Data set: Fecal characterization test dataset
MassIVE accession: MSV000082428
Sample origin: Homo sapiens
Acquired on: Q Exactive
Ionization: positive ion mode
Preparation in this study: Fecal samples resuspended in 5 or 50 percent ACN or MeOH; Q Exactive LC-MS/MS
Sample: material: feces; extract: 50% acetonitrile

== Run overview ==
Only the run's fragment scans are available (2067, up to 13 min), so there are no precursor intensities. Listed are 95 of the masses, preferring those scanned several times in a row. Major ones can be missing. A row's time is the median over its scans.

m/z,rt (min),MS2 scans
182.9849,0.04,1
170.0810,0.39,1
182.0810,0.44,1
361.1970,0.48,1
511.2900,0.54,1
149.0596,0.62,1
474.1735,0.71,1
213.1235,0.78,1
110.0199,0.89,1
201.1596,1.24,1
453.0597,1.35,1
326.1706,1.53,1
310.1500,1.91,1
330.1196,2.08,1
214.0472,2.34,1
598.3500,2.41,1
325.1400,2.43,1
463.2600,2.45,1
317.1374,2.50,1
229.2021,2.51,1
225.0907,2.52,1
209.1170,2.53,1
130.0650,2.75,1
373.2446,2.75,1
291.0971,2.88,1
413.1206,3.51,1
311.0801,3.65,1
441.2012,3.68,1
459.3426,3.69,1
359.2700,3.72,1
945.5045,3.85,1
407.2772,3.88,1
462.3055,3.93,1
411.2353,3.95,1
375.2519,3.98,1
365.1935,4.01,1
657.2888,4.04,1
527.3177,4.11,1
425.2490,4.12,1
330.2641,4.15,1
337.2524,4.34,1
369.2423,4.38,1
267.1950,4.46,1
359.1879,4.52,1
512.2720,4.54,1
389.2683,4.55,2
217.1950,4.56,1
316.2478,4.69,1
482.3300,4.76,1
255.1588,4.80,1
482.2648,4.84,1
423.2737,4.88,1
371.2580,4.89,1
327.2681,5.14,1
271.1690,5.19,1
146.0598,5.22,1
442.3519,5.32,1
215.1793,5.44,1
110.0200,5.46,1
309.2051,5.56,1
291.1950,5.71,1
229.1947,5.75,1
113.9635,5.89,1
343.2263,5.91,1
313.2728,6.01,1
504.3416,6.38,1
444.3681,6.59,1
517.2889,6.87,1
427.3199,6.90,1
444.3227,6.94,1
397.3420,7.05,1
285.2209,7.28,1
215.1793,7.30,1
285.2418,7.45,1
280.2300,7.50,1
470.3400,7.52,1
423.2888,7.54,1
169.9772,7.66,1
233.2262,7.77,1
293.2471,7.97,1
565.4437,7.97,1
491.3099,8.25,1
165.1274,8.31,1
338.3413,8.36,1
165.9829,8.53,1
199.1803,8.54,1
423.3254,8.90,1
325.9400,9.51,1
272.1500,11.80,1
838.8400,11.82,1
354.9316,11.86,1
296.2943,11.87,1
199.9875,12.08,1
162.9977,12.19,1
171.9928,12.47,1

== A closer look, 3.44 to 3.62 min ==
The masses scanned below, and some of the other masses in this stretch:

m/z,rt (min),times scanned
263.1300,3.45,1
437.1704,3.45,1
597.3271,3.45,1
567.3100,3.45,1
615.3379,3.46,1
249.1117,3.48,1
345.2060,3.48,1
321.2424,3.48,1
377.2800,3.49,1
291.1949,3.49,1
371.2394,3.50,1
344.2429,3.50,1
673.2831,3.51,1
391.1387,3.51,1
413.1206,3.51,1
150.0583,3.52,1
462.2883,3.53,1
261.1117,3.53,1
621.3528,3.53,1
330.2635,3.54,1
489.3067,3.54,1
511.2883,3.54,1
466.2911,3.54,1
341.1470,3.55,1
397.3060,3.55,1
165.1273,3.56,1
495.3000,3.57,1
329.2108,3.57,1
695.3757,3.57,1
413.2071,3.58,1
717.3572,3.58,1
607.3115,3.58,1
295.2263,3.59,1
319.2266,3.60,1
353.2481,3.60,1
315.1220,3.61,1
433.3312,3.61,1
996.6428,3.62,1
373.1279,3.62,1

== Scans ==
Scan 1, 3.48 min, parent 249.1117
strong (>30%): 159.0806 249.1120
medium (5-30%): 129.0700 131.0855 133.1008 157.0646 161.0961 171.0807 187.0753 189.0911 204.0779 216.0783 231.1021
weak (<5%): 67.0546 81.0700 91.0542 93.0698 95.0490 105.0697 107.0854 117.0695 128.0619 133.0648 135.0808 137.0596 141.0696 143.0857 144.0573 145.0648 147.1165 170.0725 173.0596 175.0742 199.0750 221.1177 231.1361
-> Ion formula C14H17O4+; adduct and structure open.
Annotated peaks: 67.0546 C5H7+ | 81.0700 C6H9+ | 91.0542 C7H7+ | 93.0698 C7H9+ | 95.0490 C6H7O+ | 105.0697 C8H9+ | 107.0854 C8H11+ | 117.0695 C9H9+ | 128.0619 C10H8+• | 129.0700 C10H9+ | 131.0855 C10H11+ | 133.0648 C9H9O+ | 133.1008 C10H13+ | 135.0808 C9H11O+ | 137.0596 C8H9O2+ | 141.0696 C11H9+ | 143.0857 C11H11+ | 144.0573 C10H8O+• | 145.0648 C10H9O+ | 147.1165 C11H15+ | 157.0646 C11H9O+ (C3H8O3 lost) | 159.0806 C11H11O+ (C3H6O3 lost) | 161.0961 C11H13O+ (C3H4O3 lost) | 170.0725 C12H10O+• | 171.0807 C12H11O+ (C2H6O3 lost) | 173.0596 C11H9O2+ (C3H8O2 lost) | 187.0753 C12H11O2+ (C2H6O2 lost) | 189.0911 C12H13O2+ (C2H4O2 lost) | 199.0750 C13H11O2+ | 204.0779 C12H12O3+• | 216.0783 C13H12O3+• | 221.1177 C13H17O3+ (CO lost) | 231.1021 C14H15O3+ (H2O lost) | 249.1120 precursor

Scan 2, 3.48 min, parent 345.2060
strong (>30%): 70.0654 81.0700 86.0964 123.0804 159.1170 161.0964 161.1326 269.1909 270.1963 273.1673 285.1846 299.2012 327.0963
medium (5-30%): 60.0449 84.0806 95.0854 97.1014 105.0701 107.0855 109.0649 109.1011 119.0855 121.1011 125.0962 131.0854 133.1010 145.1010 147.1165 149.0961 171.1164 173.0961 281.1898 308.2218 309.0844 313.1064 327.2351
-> Mass differences fit CH2O2 to 299.2012, C2H4O2 to 285.1846, CH2O2 + H2O to 281.1898. Small ions: 171.1164 C13H15+, 161.1326 C12H17+, 159.1170 C12H15+, 149.0961 C10H13O+, 147.1165 C11H15+, 145.1010 C11H13+, 133.1010 C10H13+, 131.0854 C10H11+, 125.0962 C8H13O+, 123.0804 C8H11O+, 121.1011 C9H13+, 119.0855 C9H11+, 109.1011 C8H13+, 109.0649 C7H9O+, 107.0855 C8H11+, 105.0701 C8H9+, 97.1014 C7H13+, 95.0854 C7H11+, 86.0964 C5H12N+, 84.0806 C5H10N+, 81.0700 C6H9+, 70.0654 C4H8N+, 60.0449 C2H6NO+. Commonly read as 86.0964 (leucine or isoleucine immonium), 70.0654 (proline immonium), though other structures fit. No formula scored well. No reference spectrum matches.

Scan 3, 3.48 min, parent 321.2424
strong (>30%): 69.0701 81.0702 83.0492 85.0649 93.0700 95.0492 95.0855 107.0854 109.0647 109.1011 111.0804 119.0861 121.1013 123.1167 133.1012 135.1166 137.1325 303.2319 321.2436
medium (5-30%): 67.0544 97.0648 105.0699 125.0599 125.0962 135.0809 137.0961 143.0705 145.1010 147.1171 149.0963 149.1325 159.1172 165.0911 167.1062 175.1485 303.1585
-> Mass differences fit H2O to 303.2319. Small ions: 159.1172 C12H15+, 149.1325 C11H17+, 149.0963 C10H13O+, 147.1171 C11H15+, 145.1010 C11H13+, 143.0705 C7H11O3+, 137.1325 C10H17+, 137.0961 C9H13O+, 135.1166 C10H15+, 135.0809 C9H11O+, 133.1012 C10H13+, 125.0962 C8H13O+, 125.0599 C7H9O2+, 123.1167 C9H15+, 121.1013 C9H13+, 119.0861 C9H11+, 111.0804 C7H11O+, 109.1011 C8H13+, 109.0647 C7H9O+, 107.0854 C8H11+, 105.0699 C8H9+, 97.0648 C6H9O+, 95.0855 C7H11+, 95.0492 C6H7O+, 93.0700 C7H9+, 85.0649 C5H9O+, 83.0492 C5H7O+, 81.0702 C6H9+, 69.0701 C5H9+, 67.0544 C5H7+. No formula scored well. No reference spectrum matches.

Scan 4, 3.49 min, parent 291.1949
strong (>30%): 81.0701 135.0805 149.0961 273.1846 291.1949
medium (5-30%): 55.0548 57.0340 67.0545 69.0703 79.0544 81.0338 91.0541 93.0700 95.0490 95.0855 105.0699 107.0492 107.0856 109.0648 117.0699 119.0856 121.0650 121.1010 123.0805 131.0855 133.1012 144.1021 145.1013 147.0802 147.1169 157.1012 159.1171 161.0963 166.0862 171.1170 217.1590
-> Ion formula C18H27O3+; adduct and structure open.
Annotated peaks: 55.0548 C4H7+ | 57.0340 C3H5O+ | 67.0545 C5H7+ | 69.0703 C5H9+ | 79.0544 C6H7+ | 81.0338 C5H5O+ | 81.0701 C6H9+ | 91.0541 C7H7+ | 93.0700 C7H9+ | 95.0490 C6H7O+ | 95.0855 C7H11+ | 105.0699 C8H9+ | 107.0492 C7H7O+ | 107.0856 C8H11+ | 109.0648 C7H9O+ | 117.0699 C9H9+ | 119.0856 C9H11+ | 121.0650 C8H9O+ | 121.1010 C9H13+ | 123.0805 C8H11O+ | 131.0855 C10H11+ | 133.1012 C10H13+ | 135.0805 C9H11O+ | 145.1013 C11H13+ | 147.0802 C10H11O+ | 147.1169 C11H15+ | 149.0961 C10H13O+ | 157.1012 C12H13+ | 159.1171 C12H15+ | 161.0963 C11H13O+ | 171.1170 C13H15+ | 217.1590 C15H21O+ (C3H6O2 lost) | 273.1846 C18H25O2+ (H2O lost) | 291.1949 precursor

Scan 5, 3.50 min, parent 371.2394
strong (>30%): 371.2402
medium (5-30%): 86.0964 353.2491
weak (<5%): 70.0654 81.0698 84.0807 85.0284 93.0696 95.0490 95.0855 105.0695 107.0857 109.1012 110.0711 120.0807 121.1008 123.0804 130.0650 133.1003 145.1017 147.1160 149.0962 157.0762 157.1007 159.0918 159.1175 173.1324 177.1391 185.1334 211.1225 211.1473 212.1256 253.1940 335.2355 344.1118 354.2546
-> Small ions: 173.1324 C13H17+, 159.0918 C10H11N2+, 157.1007 C12H13+, 157.0762 C10H9N2+, 149.0962 C10H13O+, 145.1017 C11H13+, 130.0650 C9H8N+, 123.0804 C8H11O+, 121.1008 C9H13+, 120.0807 C8H10N+, 110.0711 C5H8N3+, 109.1012 C8H13+, 107.0857 C8H11+, 105.0695 C8H9+, 95.0855 C7H11+, 95.0490 C6H7O+, 93.0696 C7H9+, 86.0964 C5H12N+, 85.0284 C4H5O2+, 84.0807 C5H10N+, 81.0698 C6H9+, 70.0654 C4H8N+. Commonly read as 130.0650 (indole methylene), 120.0807 (phenylalanine immonium), 86.0964 (leucine or isoleucine immonium), though other structures fit. No formula scored well. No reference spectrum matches.

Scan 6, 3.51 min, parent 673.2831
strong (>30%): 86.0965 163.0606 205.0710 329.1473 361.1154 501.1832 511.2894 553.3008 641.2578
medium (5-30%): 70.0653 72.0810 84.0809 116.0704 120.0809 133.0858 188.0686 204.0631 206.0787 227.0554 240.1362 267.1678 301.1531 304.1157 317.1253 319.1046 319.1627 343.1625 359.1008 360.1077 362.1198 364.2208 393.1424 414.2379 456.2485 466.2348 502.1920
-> Likely formula C34H42N4O9 ([M+Na]+, ion C34H42N4NaO9+).
Structure candidates for C34H42N4O9 [M+Na]+, most likely first: COC(=O)C1C(=O)c2c([nH]c(CC3NC(=O)C(C)=C3CCO)c2C)C1c1[nH]c(CC2NC(=O)C(CCO)=C2C)c(C)c1CCC(=O)O (in silico): 0.10 | something else: 0.90
Annotated peaks: 70.0653 C4H8N+ | 72.0810 C4H10N+ | 84.0809 C5H10N+ | 86.0965 C5H12N+ | 116.0704 C5H10NO2+ | 120.0809 C8H10N+ | 188.0686 C9H11NNaO2+ | 204.0631 C9H11NNaO3+ | 206.0787 C9H13NNaO3+ | 240.1362 C14H19NNaO+ | 267.1678 C12H24N2NaO3+ | 301.1531 C15H22N2NaO3+ | 304.1157 C14H19NNaO5+ | 319.1627 C15H24N2NaO4+ | 329.1473 C16H22N2NaO4+ | 359.1008 C19H16N2NaO4+ | 360.1077 C18H18NO7+ | 364.2208 C17H31N3NaO4+ | 393.1424 C20H22N2NaO5+ | 501.1832 C23H30N2NaO9+ | 502.1920 C23H31N2NaO9+• | 641.2578 C33H38N4NaO8+ (CH4O lost)

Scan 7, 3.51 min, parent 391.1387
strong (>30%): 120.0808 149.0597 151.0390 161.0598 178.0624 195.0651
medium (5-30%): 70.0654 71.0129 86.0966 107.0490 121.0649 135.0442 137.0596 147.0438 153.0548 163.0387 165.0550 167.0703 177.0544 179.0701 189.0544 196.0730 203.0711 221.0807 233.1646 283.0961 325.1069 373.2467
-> Small ions: 153.0548 C8H9O3+, 121.0649 C8H9O+, 120.0808 C8H10N+, 107.0490 C7H7O+, 86.0966 C5H12N+, 71.0129 C3H3O2+, 70.0654 C4H8N+. Commonly read as 120.0808 (phenylalanine immonium), 86.0966 (leucine or isoleucine immonium), 70.0654 (proline immonium), though other structures fit. Tentative formulas, best first: C12H29N2O8P2+, score 0.10. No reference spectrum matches.

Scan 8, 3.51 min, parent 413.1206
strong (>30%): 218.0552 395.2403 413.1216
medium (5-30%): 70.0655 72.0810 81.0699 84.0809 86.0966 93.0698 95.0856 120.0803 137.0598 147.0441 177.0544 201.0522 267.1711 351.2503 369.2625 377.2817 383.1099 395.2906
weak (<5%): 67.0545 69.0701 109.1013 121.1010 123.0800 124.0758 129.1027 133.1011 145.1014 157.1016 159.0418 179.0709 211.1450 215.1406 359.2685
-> Mass differences fit CH2O to 383.1099. Small ions: 157.1016 C12H13+, 145.1014 C11H13+, 133.1011 C10H13+, 129.1027 C6H13N2O+, 124.0758 C7H10NO+, 121.1010 C9H13+, 120.0803 C8H10N+, 109.1013 C8H13+, 95.0856 C7H11+, 93.0698 C7H9+, 86.0966 C5H12N+, 84.0809 C5H10N+, 81.0699 C6H9+, 72.0810 C4H10N+, 70.0655 C4H8N+, 69.0701 C5H9+, 67.0545 C5H7+. Commonly read as 86.0966 (leucine or isoleucine immonium), 84.0809 (lysine or pipecolate immonium), 70.0655 (proline immonium), though other structures fit. No formula scored well. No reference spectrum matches.

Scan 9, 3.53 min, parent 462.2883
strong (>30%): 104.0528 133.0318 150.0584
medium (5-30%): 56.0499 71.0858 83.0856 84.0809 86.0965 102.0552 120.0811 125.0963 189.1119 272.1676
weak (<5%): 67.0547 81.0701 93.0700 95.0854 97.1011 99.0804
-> Level 3: related to the [M+H]+ ion of 3-hydroxyhexadecanoyl methionine, CCCCCCCCCCCCCC(O)CC(=O)NC(CCSC)C(=O)O, with +C2H2O2 (+58.0055 Da). So [M+H]+ of C23H43NO6S. The formula is firmer than the structure.
Annotated peaks: 56.0499 C3H6N+ | 67.0547 C5H7+ | 71.0858 C5H11+ | 81.0701 C6H9+ | 83.0856 C6H11+ | 93.0700 C7H9+ | 95.0854 C7H11+ | 97.1011 C7H13+ | 102.0552 C4H8NO2+ | 104.0528 C4H10NS+ | 125.0963 C8H13O+ | 133.0318 C5H9O2S+ | 150.0584 C5H12NO2S+

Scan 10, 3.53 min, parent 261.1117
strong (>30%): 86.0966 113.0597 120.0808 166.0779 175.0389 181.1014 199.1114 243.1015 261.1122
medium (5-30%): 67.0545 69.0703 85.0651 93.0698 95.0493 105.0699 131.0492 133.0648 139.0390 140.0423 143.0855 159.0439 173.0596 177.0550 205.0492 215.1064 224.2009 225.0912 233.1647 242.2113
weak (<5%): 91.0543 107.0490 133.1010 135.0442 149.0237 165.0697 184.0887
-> Mass differences fit H2O to 243.1015, 2 H2O to 225.0912, CH2O2 to 215.1064, C4H8 to 205.0492. Small ions: 143.0855 C11H11+, 139.0390 C7H7O3+, 120.0808 C8H10N+, 113.0597 C6H9O2+, 105.0699 C8H9+, 95.0493 C6H7O+, 93.0698 C7H9+, 86.0966 C5H12N+, 85.0651 C5H9O+, 69.0703 C5H9+, 67.0545 C5H7+. Commonly read as 120.0808 (phenylalanine immonium), 86.0966 (leucine or isoleucine immonium), though other structures fit. No formula scored well. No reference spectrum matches.

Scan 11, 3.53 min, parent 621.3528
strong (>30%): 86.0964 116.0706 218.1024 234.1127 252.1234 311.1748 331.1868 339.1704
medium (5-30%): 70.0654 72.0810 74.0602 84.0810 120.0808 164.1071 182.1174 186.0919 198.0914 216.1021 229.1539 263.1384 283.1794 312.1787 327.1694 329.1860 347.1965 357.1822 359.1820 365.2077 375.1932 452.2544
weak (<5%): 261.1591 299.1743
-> Small ions: 164.1071 C10H14NO+, 120.0808 C8H10N+, 116.0706 C5H10NO2+, 86.0964 C5H12N+, 84.0810 C5H10N+, 74.0602 C3H8NO+, 72.0810 C4H10N+, 70.0654 C4H8N+. Commonly read as 120.0808 (phenylalanine immonium), 86.0964 (leucine or isoleucine immonium), though other structures fit. Tentative formulas, best first: C36H49N2O7+, score 0.24. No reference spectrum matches.

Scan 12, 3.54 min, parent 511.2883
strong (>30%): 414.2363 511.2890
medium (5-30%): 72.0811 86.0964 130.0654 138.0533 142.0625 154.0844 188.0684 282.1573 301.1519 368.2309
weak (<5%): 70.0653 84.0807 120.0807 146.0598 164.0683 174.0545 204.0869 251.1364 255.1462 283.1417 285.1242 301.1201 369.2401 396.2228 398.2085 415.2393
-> Likely formula C26H40N4O5 ([M+Na]+, ion C26H40N4NaO5+). Likely class: Polypeptides.
Annotated peaks: 70.0653 C4H8N+ | 72.0811 C4H10N+ | 84.0807 C5H10N+ | 86.0964 C5H12N+ | 120.0807 C8H10N+ | 130.0654 C9H8N+ | 138.0533 C5H9NNaO2+ | 142.0625 C8H9NNa+ | 146.0598 C9H8NO+ | 154.0844 C6H13NNaO2+ | 164.0683 C7H11NNaO2+ | 174.0545 C10H8NO2+ | 188.0684 C9H11NNaO2+ | 204.0869 C8H14NO5+ | 251.1364 C11H20N2NaO3+ | 255.1462 C14H20N2NaO+ | 282.1573 C15H21N3NaO+ | 283.1417 C15H20N2NaO2+ | 285.1242 C16H17N2O3+ | 301.1519 C15H22N2NaO3+ | 368.2309 C20H31N3NaO2+ | 369.2401 C22H34NaO3+ | 414.2363 C21H33N3NaO4+ (C5H7NO lost) | 511.2890 precursor

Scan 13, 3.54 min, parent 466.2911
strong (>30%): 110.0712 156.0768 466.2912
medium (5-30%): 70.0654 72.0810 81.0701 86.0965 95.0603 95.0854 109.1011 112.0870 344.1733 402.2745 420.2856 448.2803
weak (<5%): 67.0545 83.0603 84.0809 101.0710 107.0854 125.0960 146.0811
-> Mass differences fit CH2O2 to 420.2856. Tentative formulas, best first: C24H40N3O6+, score 0.89. If right, neutral C24H39N3O6, [M+H]+. Assuming C24H40N3O6+: fragment formulas: 448.2803 C24H38N3O5+, 420.2856 C23H38N3O4+, 402.2745 C23H36N3O3+, 156.0768 C6H10N3O2+, 146.0811 C6H12NO3+, 125.0960 C8H13O+, 112.0870 C5H10N3+, 110.0712 C5H8N3+, 109.1011 C8H13+, 107.0854 C8H11+, 101.0710 C4H9N2O+, 95.0854 C7H11+, 95.0603 C5H7N2+, 86.0965 C5H12N+, 84.0809 C5H10N+, 83.0603 C4H7N2+, 81.0701 C6H9+, 72.0810 C4H10N+, 70.0654 C4H8N+, 67.0545 C5H7+. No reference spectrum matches.

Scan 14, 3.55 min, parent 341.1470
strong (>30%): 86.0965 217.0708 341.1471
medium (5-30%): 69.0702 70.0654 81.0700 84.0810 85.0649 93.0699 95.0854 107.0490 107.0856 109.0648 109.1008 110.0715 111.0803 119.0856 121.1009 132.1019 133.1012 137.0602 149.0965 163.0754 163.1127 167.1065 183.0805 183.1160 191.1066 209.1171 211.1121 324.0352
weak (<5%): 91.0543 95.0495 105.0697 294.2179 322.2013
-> Tentative composition C17H22N2NaO4+. Another ion of the same compound would help confirm this.
Annotated peaks: 69.0702 C5H9+ | 70.0654 C4H8N+ | 81.0700 C6H9+ | 84.0810 C5H10N+ | 85.0649 C5H9O+ | 86.0965 C5H12N+ | 91.0543 C7H7+ | 93.0699 C7H9+ | 95.0495 C6H7O+ | 95.0854 C7H11+ | 105.0697 C8H9+ | 107.0490 C7H7O+ | 107.0856 C8H11+ | 109.0648 C7H9O+ | 109.1008 C8H13+ | 111.0803 C7H11O+ | 119.0856 C9H11+ | 121.1009 C9H13+ | 132.1019 C6H14NO2+ | 133.1012 C10H13+ | 137.0602 C8H9O2+ | 149.0965 C10H13O+ | 163.0754 C10H11O2+ | 163.1127 C11H15O+ | 167.1065 C10H15O2+ | 183.0805 C13H11O+ | 183.1160 C14H15+ | 191.1066 C12H15O2+ | 209.1171 C12H17O3+ | 211.1121 C15H15O+ | 217.0708 C10H12NNaO3+• | 341.1471 precursor

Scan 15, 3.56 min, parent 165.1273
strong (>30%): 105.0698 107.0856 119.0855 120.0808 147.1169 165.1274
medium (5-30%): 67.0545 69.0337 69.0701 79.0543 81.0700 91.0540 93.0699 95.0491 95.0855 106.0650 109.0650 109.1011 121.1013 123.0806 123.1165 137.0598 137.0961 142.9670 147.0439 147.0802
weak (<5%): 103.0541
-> Mass differences fit H2O to 147.1169, C2H4 to 137.0961, C3H6 to 123.0806, C2H6O to 119.0855. Small ions: 147.1169 C11H15+, 137.0961 C9H13O+, 123.1165 C9H15+, 123.0806 C8H11O+, 121.1013 C9H13+, 120.0808 C8H10N+, 119.0855 C9H11+, 109.1011 C8H13+, 109.0650 C7H9O+, 107.0856 C8H11+, 106.0650 C7H8N+, 105.0698 C8H9+, 95.0855 C7H11+, 95.0491 C6H7O+, 93.0699 C7H9+, 91.0540 C7H7+, 81.0700 C6H9+, 79.0543 C6H7+, 69.0701 C5H9+, 69.0337 C4H5O+, 67.0545 C5H7+. Commonly read as 120.0808 (phenylalanine immonium), 91.0540 (benzyl or tropylium), though other structures fit. No formula scored well. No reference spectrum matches.

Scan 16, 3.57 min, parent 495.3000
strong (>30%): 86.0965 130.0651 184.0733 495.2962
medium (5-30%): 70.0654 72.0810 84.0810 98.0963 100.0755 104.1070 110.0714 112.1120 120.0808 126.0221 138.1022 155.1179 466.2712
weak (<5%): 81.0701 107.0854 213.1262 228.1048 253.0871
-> Small ions: 155.1179 C8H15N2O+, 138.1022 C7H12N3+, 130.0651 C9H8N+, 120.0808 C8H10N+, 112.1120 C7H14N+, 110.0714 C5H8N3+, 104.1070 C5H14NO+, 100.0755 C5H10NO+, 98.0963 C6H12N+, 86.0965 C5H12N+, 84.0810 C5H10N+, 72.0810 C4H10N+, 70.0654 C4H8N+. Commonly read as 130.0651 (indole methylene), 104.1070 (choline), 84.0810 (lysine or pipecolate immonium), though other structures fit. Tentative formulas, best first: C25H43N4O4S+, score 0.37. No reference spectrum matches.

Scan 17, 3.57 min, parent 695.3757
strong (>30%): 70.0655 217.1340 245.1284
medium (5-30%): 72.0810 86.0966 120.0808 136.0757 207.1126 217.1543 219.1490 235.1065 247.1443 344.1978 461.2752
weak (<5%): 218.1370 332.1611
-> Likely formula C36H50N6O8 ([M+H]+, ion C36H51N6O8+).
Structure candidates for C36H50N6O8 [M+H]+, most likely first: CC(NC(=O)C(N)Cc1ccc(O)cc1)C(=O)N1CCCC1C(=O)NC(Cc1ccccc1)C(=O)NC(C(=O)NC(C(=O)O)C(C)C)C(C)C (in silico): 0.23 | something else: 0.77
Annotated peaks: 70.0655 C4H8N+ | 72.0810 C4H10N+ | 86.0966 C5H12N+ | 120.0808 C8H10N+ | 136.0757 C8H10NO+ | 207.1126 C11H15N2O2+ | 217.1340 C13H17N2O+ | 217.1543 C10H21N2O3+ | 219.1490 C13H19N2O+ | 245.1284 C14H17N2O2+ | 247.1443 C14H19N2O2+ | 332.1611 C17H22N3O4+ | 344.1978 C19H26N3O3+ | 461.2752 C24H37N4O5+

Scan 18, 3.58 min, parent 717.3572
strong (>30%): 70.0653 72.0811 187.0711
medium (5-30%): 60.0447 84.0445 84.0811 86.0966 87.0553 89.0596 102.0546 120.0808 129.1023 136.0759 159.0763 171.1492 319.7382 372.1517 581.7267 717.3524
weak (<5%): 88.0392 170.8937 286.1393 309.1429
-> Elutes with scan 17, and together they fit one molecule, C36H50N6O8, as [M+H]+ there and [M+Na]+ here. The ion is then C36H50N6NaO8+.
Annotated peaks: 60.0447 C2H6NO+ | 70.0653 C4H8N+ | 72.0811 C4H10N+ | 84.0445 C4H6NO+ | 84.0811 C5H10N+ | 86.0966 C5H12N+ | 87.0553 C3H7N2O+ | 88.0392 C3H6NO2+ | 102.0546 C4H8NO2+ | 120.0808 C8H10N+ | 129.1023 C6H13N2O+ | 136.0759 C8H10NO+ | 159.0763 C6H11N2O3+ | 171.1492 C9H19N2O+ | 286.1393 C12H20N3O5+ | 717.3524 precursor

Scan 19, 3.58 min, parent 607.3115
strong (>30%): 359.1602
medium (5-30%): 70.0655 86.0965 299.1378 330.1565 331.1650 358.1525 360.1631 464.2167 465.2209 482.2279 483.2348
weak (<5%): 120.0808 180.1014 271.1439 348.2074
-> Likely formula C33H42N4O7 ([M+H]+, ion C33H43N4O7+).
Annotated peaks: 70.0655 C4H8N+ | 86.0965 C5H12N+ | 120.0808 C8H10N+ | 180.1014 C10H14NO2+ | 271.1439 C16H19N2O2+ | 299.1378 C17H19N2O3+ | 331.1650 C18H23N2O4+ | 348.2074 C22H26N3O+ | 358.1525 C19H22N2O5+• | 359.1602 C19H23N2O5+ | 464.2167 C26H30N3O5+ | 482.2279 C26H32N3O6+

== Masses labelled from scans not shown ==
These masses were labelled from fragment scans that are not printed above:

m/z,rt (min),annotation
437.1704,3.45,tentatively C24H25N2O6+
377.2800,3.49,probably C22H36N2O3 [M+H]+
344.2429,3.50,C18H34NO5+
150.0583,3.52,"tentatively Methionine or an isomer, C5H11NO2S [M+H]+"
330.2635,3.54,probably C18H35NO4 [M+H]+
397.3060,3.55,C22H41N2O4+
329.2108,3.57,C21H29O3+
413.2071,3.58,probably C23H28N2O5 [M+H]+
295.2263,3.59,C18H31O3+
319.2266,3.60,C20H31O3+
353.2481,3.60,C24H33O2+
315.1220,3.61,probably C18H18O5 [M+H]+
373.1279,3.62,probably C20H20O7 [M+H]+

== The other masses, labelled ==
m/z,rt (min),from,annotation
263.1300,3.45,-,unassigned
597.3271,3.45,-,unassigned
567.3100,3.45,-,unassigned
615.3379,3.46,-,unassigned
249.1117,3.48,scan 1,C14H17O4+
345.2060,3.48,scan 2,unassigned
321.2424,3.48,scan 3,unassigned
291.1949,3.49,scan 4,C18H27O3+
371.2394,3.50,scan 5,unassigned
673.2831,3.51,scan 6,probably C34H42N4O9 [M+Na]+
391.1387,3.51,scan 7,unassigned
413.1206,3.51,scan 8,unassigned
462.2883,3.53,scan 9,probably C23H43NO6S [M+H]+
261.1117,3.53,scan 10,unassigned
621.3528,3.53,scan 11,unassigned
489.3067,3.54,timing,probably [M+H]+ of the molecule that gives 511.2883 (C26H40N4O5)
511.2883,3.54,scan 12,probably C26H40N4O5 [M+Na]+
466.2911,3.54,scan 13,unassigned
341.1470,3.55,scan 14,tentatively C17H22N2NaO4+
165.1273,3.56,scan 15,unassigned
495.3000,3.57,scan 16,unassigned
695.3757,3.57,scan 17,probably C36H50N6O8 [M+H]+
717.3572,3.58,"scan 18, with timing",probably [M+Na]+ of the molecule that gives 695.3757 (C36H50N6O8)
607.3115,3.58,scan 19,probably C33H42N4O7 [M+H]+
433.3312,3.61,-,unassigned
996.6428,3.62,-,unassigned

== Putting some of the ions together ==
- At 3.54 min, 2 masses probably come from one molecule, C26H40N4O5: 511.2883 [M+Na]+ and 489.3067 [M+H]+.
- At 3.57 min, 2 masses probably come from one molecule, C36H50N6O8: 695.3757 [M+H]+ and 717.3572 [M+Na]+.